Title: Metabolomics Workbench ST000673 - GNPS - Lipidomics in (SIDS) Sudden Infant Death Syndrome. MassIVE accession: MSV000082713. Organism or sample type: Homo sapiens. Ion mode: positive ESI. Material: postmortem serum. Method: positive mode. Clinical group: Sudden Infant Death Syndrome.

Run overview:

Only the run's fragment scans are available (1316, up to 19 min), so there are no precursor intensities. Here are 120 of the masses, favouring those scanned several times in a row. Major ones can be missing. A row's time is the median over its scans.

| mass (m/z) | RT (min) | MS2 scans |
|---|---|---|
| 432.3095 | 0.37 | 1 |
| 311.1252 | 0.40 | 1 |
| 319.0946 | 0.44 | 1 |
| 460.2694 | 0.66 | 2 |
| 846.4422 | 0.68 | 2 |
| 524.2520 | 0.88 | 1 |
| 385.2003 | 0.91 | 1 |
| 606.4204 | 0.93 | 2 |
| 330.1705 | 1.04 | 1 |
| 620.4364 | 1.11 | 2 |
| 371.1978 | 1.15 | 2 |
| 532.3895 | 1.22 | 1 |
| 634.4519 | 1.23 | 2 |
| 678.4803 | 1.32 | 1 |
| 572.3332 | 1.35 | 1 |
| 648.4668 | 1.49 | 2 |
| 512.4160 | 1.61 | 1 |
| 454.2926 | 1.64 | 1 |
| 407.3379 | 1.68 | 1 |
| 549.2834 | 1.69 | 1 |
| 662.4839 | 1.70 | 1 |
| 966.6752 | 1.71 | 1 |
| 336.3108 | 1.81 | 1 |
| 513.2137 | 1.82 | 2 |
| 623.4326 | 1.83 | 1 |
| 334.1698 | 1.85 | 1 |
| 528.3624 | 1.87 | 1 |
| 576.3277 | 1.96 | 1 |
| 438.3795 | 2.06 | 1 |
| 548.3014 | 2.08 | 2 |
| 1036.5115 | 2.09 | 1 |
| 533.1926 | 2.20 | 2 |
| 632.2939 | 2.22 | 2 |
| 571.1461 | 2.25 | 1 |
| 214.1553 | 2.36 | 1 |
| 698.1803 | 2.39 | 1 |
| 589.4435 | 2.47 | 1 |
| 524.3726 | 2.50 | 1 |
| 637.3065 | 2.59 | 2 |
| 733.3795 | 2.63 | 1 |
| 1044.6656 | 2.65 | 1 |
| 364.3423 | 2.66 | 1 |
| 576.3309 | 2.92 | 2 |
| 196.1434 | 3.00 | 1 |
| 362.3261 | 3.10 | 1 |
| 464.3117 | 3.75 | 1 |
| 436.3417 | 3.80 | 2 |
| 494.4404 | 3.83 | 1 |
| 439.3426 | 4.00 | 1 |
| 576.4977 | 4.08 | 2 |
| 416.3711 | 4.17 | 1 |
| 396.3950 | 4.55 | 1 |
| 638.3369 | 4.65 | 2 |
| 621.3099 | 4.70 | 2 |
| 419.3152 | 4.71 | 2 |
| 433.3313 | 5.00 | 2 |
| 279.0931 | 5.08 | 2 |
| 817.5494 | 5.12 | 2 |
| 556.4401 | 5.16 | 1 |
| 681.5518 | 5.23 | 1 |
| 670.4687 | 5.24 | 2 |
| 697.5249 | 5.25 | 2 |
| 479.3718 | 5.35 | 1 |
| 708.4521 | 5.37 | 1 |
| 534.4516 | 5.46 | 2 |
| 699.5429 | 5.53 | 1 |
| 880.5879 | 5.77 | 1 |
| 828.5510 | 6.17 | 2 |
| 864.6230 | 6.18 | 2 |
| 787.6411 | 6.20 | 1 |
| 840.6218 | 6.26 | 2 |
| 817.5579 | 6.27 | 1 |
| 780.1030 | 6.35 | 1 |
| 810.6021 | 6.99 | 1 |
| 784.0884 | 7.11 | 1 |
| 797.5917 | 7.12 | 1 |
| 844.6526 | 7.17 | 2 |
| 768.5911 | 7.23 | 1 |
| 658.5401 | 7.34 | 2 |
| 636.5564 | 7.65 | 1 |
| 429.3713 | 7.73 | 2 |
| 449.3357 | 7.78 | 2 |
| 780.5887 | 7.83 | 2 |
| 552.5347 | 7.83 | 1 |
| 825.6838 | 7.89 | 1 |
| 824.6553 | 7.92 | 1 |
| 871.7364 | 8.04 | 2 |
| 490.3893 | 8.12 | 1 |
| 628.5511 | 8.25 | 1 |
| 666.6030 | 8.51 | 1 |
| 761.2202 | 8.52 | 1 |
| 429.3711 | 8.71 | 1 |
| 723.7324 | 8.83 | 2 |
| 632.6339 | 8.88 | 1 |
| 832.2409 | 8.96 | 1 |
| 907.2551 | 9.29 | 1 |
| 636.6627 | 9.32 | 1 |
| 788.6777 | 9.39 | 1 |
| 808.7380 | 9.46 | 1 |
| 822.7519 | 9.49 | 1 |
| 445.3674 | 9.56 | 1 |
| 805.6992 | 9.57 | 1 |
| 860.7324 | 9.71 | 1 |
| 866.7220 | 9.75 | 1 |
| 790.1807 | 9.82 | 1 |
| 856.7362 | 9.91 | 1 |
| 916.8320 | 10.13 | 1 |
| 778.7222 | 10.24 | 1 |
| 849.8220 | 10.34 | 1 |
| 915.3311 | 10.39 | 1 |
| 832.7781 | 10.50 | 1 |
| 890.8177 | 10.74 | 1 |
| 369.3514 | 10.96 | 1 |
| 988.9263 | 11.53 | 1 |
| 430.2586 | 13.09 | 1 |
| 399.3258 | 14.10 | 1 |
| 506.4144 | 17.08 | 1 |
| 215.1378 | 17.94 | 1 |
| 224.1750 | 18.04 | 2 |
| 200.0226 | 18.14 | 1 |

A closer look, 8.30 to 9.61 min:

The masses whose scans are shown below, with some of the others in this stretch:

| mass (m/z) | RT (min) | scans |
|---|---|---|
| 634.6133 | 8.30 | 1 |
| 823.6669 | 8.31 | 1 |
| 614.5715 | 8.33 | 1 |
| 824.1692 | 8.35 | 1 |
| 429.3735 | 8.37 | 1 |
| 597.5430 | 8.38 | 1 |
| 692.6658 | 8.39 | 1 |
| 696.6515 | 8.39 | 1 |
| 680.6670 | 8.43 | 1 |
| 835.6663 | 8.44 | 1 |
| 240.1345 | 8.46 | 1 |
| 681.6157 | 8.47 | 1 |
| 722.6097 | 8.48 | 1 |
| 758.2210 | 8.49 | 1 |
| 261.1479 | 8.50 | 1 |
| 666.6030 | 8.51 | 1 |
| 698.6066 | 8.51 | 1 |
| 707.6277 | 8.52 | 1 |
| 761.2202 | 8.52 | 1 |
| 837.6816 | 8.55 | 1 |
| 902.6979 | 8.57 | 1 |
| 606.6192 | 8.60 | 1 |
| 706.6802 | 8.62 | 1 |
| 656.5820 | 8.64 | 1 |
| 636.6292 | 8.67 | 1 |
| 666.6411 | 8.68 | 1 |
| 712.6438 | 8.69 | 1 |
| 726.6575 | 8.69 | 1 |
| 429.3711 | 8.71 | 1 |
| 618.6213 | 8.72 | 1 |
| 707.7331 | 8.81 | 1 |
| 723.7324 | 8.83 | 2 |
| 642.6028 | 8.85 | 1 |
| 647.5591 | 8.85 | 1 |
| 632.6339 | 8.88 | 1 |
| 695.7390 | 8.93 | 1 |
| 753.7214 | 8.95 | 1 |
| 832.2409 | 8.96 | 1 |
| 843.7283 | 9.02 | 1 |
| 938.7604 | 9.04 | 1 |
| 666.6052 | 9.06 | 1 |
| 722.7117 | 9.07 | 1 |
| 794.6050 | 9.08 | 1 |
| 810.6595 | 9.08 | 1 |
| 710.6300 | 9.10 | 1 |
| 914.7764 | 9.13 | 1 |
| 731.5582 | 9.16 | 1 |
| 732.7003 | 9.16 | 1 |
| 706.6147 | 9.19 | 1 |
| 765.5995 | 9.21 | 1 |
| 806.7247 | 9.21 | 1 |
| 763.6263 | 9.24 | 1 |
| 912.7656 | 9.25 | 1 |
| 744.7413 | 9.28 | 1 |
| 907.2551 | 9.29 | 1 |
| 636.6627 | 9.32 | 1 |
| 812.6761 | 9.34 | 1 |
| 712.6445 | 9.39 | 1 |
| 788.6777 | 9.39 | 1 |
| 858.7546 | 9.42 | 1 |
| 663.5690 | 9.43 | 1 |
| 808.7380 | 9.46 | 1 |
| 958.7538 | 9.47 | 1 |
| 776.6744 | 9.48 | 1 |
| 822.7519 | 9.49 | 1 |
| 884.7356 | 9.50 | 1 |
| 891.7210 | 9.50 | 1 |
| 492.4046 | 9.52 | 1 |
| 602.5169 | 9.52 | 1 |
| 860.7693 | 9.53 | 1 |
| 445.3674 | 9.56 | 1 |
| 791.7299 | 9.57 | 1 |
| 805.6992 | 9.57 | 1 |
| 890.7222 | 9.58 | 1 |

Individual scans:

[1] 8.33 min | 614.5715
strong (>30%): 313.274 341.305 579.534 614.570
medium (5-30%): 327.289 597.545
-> Fragments are those of a diacylglycerol. Mass fits DG 16:0_18:0, C37H72O5, as [M+NH4]+. Branching and the place of the chain on the backbone are not determined.
Fragment ions:
  313.274: C19H37O3+
  327.289: C20H39O3+
  341.305: C21H41O3+
  579.534: C37H71O4+ (H2O + NH3 lost)
  597.545: C37H73O5+ (NH3 lost)
  614.570: precursor

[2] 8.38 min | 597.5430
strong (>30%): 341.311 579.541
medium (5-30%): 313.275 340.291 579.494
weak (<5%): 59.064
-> Appears at about the same time as scan 1, and together they fit one molecule, C37H72O5, as [M+NH4]+ there and [M+H]+ here. So this ion is probably C37H73O5+.

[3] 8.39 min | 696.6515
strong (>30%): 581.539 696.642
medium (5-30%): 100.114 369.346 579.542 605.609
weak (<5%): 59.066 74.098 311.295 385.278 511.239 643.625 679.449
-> Formula candidates: C43H86NO5+ 0.31. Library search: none.

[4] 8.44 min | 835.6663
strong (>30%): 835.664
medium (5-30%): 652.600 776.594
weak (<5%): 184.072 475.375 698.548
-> [M+Na]+ of SM 42:2;O2, C47H93N2O6P. (p = 0.95).
Fragment ions:
  776.594: C44H84NNaO6P+ (C3H9N lost)
  835.664: precursor

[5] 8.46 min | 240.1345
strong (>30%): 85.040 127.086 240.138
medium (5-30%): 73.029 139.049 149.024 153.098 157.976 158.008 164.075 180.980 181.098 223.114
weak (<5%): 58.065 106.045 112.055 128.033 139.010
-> By mass alone: 139.049 C6H7N2O2+, 85.040 C3H5N2O+, 73.029 C3H5O2+, 58.065 C3H8N+. Formula: undetermined. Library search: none.

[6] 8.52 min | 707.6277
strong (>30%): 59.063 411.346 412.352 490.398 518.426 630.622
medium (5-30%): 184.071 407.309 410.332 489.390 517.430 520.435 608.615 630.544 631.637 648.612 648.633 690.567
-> Ion formula C43H83N2O5+; adduct and structure open. This ion alone may not settle the call.

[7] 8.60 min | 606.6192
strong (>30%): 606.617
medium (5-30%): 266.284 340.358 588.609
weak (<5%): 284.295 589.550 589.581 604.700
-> Ion formula C40H80NO2+; adduct and structure open. (p = 1.00).
Fragment ions:
  266.284: C18H36N+
  284.295: C18H38NO+
  340.358: C22H46NO+
  588.609: C40H78NO+ (H2O lost)
  606.617: precursor

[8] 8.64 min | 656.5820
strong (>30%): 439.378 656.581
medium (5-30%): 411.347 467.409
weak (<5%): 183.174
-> Best ion formula, uncertain: C39H78NO6+.
Fragment ions:
  411.347: C25H47O4+
  439.378: C27H51O4+
  467.409: C29H55O4+
  656.581: precursor

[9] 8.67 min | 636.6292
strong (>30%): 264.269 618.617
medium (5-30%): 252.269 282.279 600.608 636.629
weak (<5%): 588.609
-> ceramide; Cer 18:1;O2/23:0; C41H81NO3; [M+H]+.
Fragment ions:
  252.269: C17H34N+
  264.269: C18H34N+
  282.279: C18H36NO+
  600.608: C41H78NO+ (2 H2O lost)
  618.617: C41H80NO2+ (H2O lost)
  636.629: precursor

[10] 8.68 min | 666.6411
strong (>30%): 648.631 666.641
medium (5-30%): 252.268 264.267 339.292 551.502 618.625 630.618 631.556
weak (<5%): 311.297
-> [M+H]+ of Cer 42:1;O3, C42H83NO4. (p = 0.98).
Fragment ions:
  252.268: C17H34N+
  264.267: C18H34N+
  551.502: C35H67O4+
  630.618: C42H80NO2+ (2 H2O lost)
  648.631: C42H82NO3+ (H2O lost)
  666.641: precursor

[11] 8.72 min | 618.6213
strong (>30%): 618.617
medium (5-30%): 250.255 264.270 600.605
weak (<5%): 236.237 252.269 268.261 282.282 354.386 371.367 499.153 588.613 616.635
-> Comes out with scan 9, and the two masses fit one molecule, C41H81NO3, as [M+H]+ there and [M+H-H2O]+ here. The ion is then C41H80NO2+.
Fragment ions:
  236.237: C16H30N+
  252.269: C17H34N+
  264.270: C18H34N+
  600.605: C41H78NO+ (H2O lost)
  618.617: precursor

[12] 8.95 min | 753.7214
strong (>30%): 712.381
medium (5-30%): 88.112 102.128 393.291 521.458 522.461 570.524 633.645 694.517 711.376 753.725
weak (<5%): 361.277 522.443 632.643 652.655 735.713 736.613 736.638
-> By mass alone: 102.128 C6H16N+, 88.112 C5H14N+. Formula: undetermined. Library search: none.

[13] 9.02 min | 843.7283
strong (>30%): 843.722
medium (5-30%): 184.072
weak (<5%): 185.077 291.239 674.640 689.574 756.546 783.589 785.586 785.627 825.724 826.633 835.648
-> Level 3: SM 44:1;O2 | C49H99N2O6P | [M+H]+.
Fragment ions:
  184.072: C5H15NO4P+
  825.724: C49H98N2O5P+ (H2O lost)
  843.722: precursor

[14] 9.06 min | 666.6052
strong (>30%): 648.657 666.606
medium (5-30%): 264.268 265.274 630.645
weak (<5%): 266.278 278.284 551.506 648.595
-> Best ion formula, uncertain: C41H80NO5+. This ion alone may not settle the call.

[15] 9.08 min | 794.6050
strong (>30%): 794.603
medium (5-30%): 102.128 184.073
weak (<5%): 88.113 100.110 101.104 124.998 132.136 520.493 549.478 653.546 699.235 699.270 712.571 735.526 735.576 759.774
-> Likely formula C46H84NO7P ([M+H]+, ion C46H85NO7P+). (p = 1.00).
Fragment ions:
  88.113: C5H14N+
  102.128: C6H16N+
  184.073: C5H15NO4P+
  794.603: precursor

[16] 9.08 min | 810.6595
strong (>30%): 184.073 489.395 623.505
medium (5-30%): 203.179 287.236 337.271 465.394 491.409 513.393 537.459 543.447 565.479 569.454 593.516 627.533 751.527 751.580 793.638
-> Level 3: TG 48:7 | C51H84O6 | [M+NH4]+.
Fragment ions:
  203.179: C15H23+
  287.236: C20H31O+
  465.394: C29H53O4+
  489.395: C31H53O4+
  491.409: C31H55O4+
  513.393: C33H53O4+
  565.479: C35H65O5+
  569.454: C37H61O4+
  593.516: C37H69O5+
  623.505: C41H67O4+
  627.533: C41H71O4+
  793.638: C51H85O6+ (NH3 lost)

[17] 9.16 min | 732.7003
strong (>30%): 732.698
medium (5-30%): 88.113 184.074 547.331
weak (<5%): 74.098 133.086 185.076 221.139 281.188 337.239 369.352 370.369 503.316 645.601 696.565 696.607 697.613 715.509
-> By mass alone: 133.086 C6H13O3+, 88.113 C5H14N+. Formula: undetermined. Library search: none.

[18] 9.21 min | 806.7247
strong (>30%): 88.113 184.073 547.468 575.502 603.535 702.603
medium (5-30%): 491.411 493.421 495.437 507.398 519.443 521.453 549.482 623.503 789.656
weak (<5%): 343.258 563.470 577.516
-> The ion is best explained as C50H96NO6+.
Fragment ions:
  88.113: C5H14N+
  491.411: C31H55O4+
  519.443: C33H59O4+
  563.470: C35H63O5+
  575.502: C37H67O4+
  603.535: C39H71O4+

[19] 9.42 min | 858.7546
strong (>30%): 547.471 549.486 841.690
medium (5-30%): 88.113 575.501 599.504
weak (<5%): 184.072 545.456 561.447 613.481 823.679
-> Ion formula C54H100NO6+; adduct and structure open. (p = 0.99). Likely class: Glycerolipids.
Fragment ions:
  547.471: C35H63O4+
  549.486: C35H65O4+
  575.501: C37H67O4+
  599.504: C39H67O4+

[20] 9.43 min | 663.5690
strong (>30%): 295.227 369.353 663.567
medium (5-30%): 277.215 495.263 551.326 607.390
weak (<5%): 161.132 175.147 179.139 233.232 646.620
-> Ion formula C45H75O3+; adduct and structure open. This ion alone may not settle the call. (p = 0.96).
Fragment ions:
  175.147: C13H19+
  277.215: C18H29O2+
  295.227: C18H31O3+
  369.353: C27H45+
  663.567: precursor

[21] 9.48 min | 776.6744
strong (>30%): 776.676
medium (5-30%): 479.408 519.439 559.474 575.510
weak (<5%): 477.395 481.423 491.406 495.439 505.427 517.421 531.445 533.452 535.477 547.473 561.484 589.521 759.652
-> Ion formula C48H90NO6+; adduct and structure open. (p = 0.99). Likely class: Glycerolipids.
Fragment ions:
  477.395: C30H53O4+
  479.408: C30H55O4+
  481.423: C30H57O4+
  495.439: C31H59O4+
  505.427: C32H57O4+
  519.439: C33H59O4+
  547.473: C35H63O4+
  559.474: C36H63O4+
  561.484: C36H65O4+
  589.521: C38H69O4+
  759.652: C48H87O6+ (NH3 lost)
  776.676: precursor

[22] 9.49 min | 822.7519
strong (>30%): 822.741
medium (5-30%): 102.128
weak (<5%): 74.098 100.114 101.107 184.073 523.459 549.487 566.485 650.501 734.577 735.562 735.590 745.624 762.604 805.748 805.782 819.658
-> Best ion formula, uncertain: C51H100NO6+. (p = 0.76). Likely class: Glycerolipids.
Fragment ions:
  549.487: C35H65O4+

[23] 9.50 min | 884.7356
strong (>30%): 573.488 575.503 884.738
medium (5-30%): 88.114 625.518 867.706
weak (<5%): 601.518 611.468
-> Best ion formula, uncertain: C55H98NO7+.
Fragment ions:
  573.488: C37H65O4+
  575.503: C37H67O4+
  601.518: C39H69O4+
  611.468: C39H63O5+
  625.518: C41H69O4+
  867.706: C55H95O7+ (NH3 lost)
  884.738: precursor

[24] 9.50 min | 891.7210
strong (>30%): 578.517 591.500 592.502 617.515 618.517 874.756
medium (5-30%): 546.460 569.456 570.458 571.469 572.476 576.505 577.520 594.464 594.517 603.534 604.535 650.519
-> Ion formula C57H96NO6+; adduct and structure open. The selected precursor is its M+1 isotope peak.

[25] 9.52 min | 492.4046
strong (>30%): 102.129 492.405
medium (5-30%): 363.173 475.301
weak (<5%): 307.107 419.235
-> Best ion formula, uncertain: C30H54NO4+. The call may need more than this one scan.

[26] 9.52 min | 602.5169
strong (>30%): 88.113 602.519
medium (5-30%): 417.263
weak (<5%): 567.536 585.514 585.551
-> By mass alone: 88.113 C5H14N+. Formula candidates: C38H68NO4+ 0.16. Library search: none.

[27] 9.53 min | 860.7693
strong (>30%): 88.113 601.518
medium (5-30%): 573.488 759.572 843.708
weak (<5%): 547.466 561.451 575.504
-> Best ion formula, uncertain: C54H102NO6+.
Fragment ions:
  561.451: C35H61O5+
  573.488: C37H65O4+
  601.518: C39H69O4+

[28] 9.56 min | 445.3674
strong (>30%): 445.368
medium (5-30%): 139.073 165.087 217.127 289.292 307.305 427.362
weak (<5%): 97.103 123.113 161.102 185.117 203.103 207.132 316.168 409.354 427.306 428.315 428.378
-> Best ion formula, uncertain: C29H49O3+.

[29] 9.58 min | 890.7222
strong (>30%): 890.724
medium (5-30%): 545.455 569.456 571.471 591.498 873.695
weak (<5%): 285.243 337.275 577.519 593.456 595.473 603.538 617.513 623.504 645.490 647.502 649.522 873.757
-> Ion formula C57H96NO6+; adduct and structure open. (p = 0.99). Likely class: Glycerolipids.
Fragment ions:
  285.243: C17H33O3+
  337.275: C21H37O3+
  545.455: C35H61O4+
  569.456: C37H61O4+
  571.471: C37H63O4+
  577.519: C37H69O4+
  591.498: C37H67O5+
  593.456: C39H61O4+
  595.473: C39H63O4+
  617.513: C39H69O5+
  623.504: C41H67O4+
  645.490: C43H65O4+
  647.502: C43H67O4+
  649.522: C43H69O4+
  873.695: C57H93O6+ (NH3 lost)
  890.724: precursor

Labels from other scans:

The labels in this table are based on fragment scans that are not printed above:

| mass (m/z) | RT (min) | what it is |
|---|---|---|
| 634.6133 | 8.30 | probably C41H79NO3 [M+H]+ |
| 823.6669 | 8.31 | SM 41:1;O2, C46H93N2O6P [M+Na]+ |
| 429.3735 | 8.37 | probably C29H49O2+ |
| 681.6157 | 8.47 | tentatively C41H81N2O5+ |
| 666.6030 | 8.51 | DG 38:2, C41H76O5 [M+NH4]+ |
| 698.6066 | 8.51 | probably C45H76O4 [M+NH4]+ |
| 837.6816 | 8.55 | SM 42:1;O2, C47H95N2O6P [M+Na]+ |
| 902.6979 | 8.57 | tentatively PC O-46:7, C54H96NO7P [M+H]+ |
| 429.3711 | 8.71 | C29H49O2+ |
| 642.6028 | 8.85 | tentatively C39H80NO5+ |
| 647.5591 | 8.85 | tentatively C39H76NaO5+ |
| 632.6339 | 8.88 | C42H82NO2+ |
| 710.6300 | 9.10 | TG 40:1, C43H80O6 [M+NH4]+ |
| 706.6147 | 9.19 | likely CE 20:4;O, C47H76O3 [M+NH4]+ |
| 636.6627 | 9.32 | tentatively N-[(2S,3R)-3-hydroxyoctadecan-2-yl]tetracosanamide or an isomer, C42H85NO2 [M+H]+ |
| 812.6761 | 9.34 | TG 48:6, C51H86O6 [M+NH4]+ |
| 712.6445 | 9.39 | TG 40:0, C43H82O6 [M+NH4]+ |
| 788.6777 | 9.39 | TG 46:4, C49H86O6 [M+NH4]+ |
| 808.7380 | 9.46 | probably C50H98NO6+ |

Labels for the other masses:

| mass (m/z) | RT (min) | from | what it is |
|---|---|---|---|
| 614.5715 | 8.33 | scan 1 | DG 16:0_18:0, C37H72O5 [M+NH4]+ |
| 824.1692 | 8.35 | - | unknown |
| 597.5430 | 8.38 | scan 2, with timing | probably [M+H]+ of the molecule that gives 614.5715 (DG 16:0_18:0) |
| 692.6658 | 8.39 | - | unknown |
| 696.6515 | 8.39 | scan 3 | unknown |
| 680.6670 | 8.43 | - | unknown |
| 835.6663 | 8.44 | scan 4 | SM 42:2;O2, C47H93N2O6P [M+Na]+ |
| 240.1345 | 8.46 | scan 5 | unknown |
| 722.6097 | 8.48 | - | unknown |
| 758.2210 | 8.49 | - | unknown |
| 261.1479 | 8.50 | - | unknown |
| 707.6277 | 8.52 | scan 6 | probably C43H83N2O5+ |
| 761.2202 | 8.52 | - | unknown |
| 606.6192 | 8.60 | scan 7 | C40H80NO2+ |
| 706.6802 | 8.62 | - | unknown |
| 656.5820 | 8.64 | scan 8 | tentatively C39H78NO6+ |
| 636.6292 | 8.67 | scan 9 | Cer 18:1;O2/23:0, C41H81NO3 [M+H]+ |
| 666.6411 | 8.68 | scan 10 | Cer 42:1;O3, C42H83NO4 [M+H]+ |
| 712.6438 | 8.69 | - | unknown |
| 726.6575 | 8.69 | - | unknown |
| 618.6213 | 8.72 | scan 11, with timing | probably [M+H-H2O]+ of the molecule that gives 636.6292 (Cer 18:1;O2/23:0) |
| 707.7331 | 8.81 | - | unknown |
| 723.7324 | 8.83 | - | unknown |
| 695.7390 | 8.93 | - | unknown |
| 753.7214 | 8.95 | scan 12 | unknown |
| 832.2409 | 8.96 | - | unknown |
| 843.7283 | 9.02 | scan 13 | SM 44:1;O2, C49H99N2O6P [M+H]+ |
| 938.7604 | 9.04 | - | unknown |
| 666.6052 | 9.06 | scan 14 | tentatively C41H80NO5+ |
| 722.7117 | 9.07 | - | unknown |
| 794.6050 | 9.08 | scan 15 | probably C46H84NO7P [M+H]+ |
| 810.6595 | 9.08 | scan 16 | TG 48:7, C51H84O6 [M+NH4]+ |
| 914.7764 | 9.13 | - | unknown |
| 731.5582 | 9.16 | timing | probably [M+K]+ of the molecule that gives 710.6300 (TG 40:1) |
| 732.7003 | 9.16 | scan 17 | unknown |
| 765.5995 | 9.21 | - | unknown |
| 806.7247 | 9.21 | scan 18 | C50H96NO6+ |
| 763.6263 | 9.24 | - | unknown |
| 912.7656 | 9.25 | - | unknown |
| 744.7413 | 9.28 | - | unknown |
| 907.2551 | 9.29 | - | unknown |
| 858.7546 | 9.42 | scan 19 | C54H100NO6+ |
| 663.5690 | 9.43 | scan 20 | probably C45H75O3+ |
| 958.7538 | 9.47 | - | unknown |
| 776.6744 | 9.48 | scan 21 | C48H90NO6+ |
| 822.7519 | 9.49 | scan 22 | tentatively C51H100NO6+ |
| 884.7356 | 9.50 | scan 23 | tentatively C55H98NO7+ |
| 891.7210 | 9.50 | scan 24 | perhaps an isotope peak of C57H96NO6+ |
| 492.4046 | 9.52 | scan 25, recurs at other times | tentatively C30H54NO4+ (perhaps background, or a peak's tail) |
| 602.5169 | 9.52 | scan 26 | unknown |
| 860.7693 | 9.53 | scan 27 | tentatively C54H102NO6+ |
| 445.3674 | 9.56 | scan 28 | tentatively C29H49O3+ |
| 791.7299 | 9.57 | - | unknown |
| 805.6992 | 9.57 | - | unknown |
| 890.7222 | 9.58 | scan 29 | C57H96NO6+ |

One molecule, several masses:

- At 8.33 min, 2 masses probably come from one molecule, DG 16:0_18:0 (C37H72O5): 614.5715 [M+NH4]+ and 597.5430 [M+H]+.
- At 8.67 min, 2 masses probably come from one molecule, Cer 18:1;O2/23:0 (C41H81NO3): 636.6292 [M+H]+ and 618.6213 [M+H-H2O]+.
- At 9.10 min, 2 masses probably come from one molecule, TG 40:1 (C43H80O6): 710.6300 [M+NH4]+ and 731.5582 [M+K]+.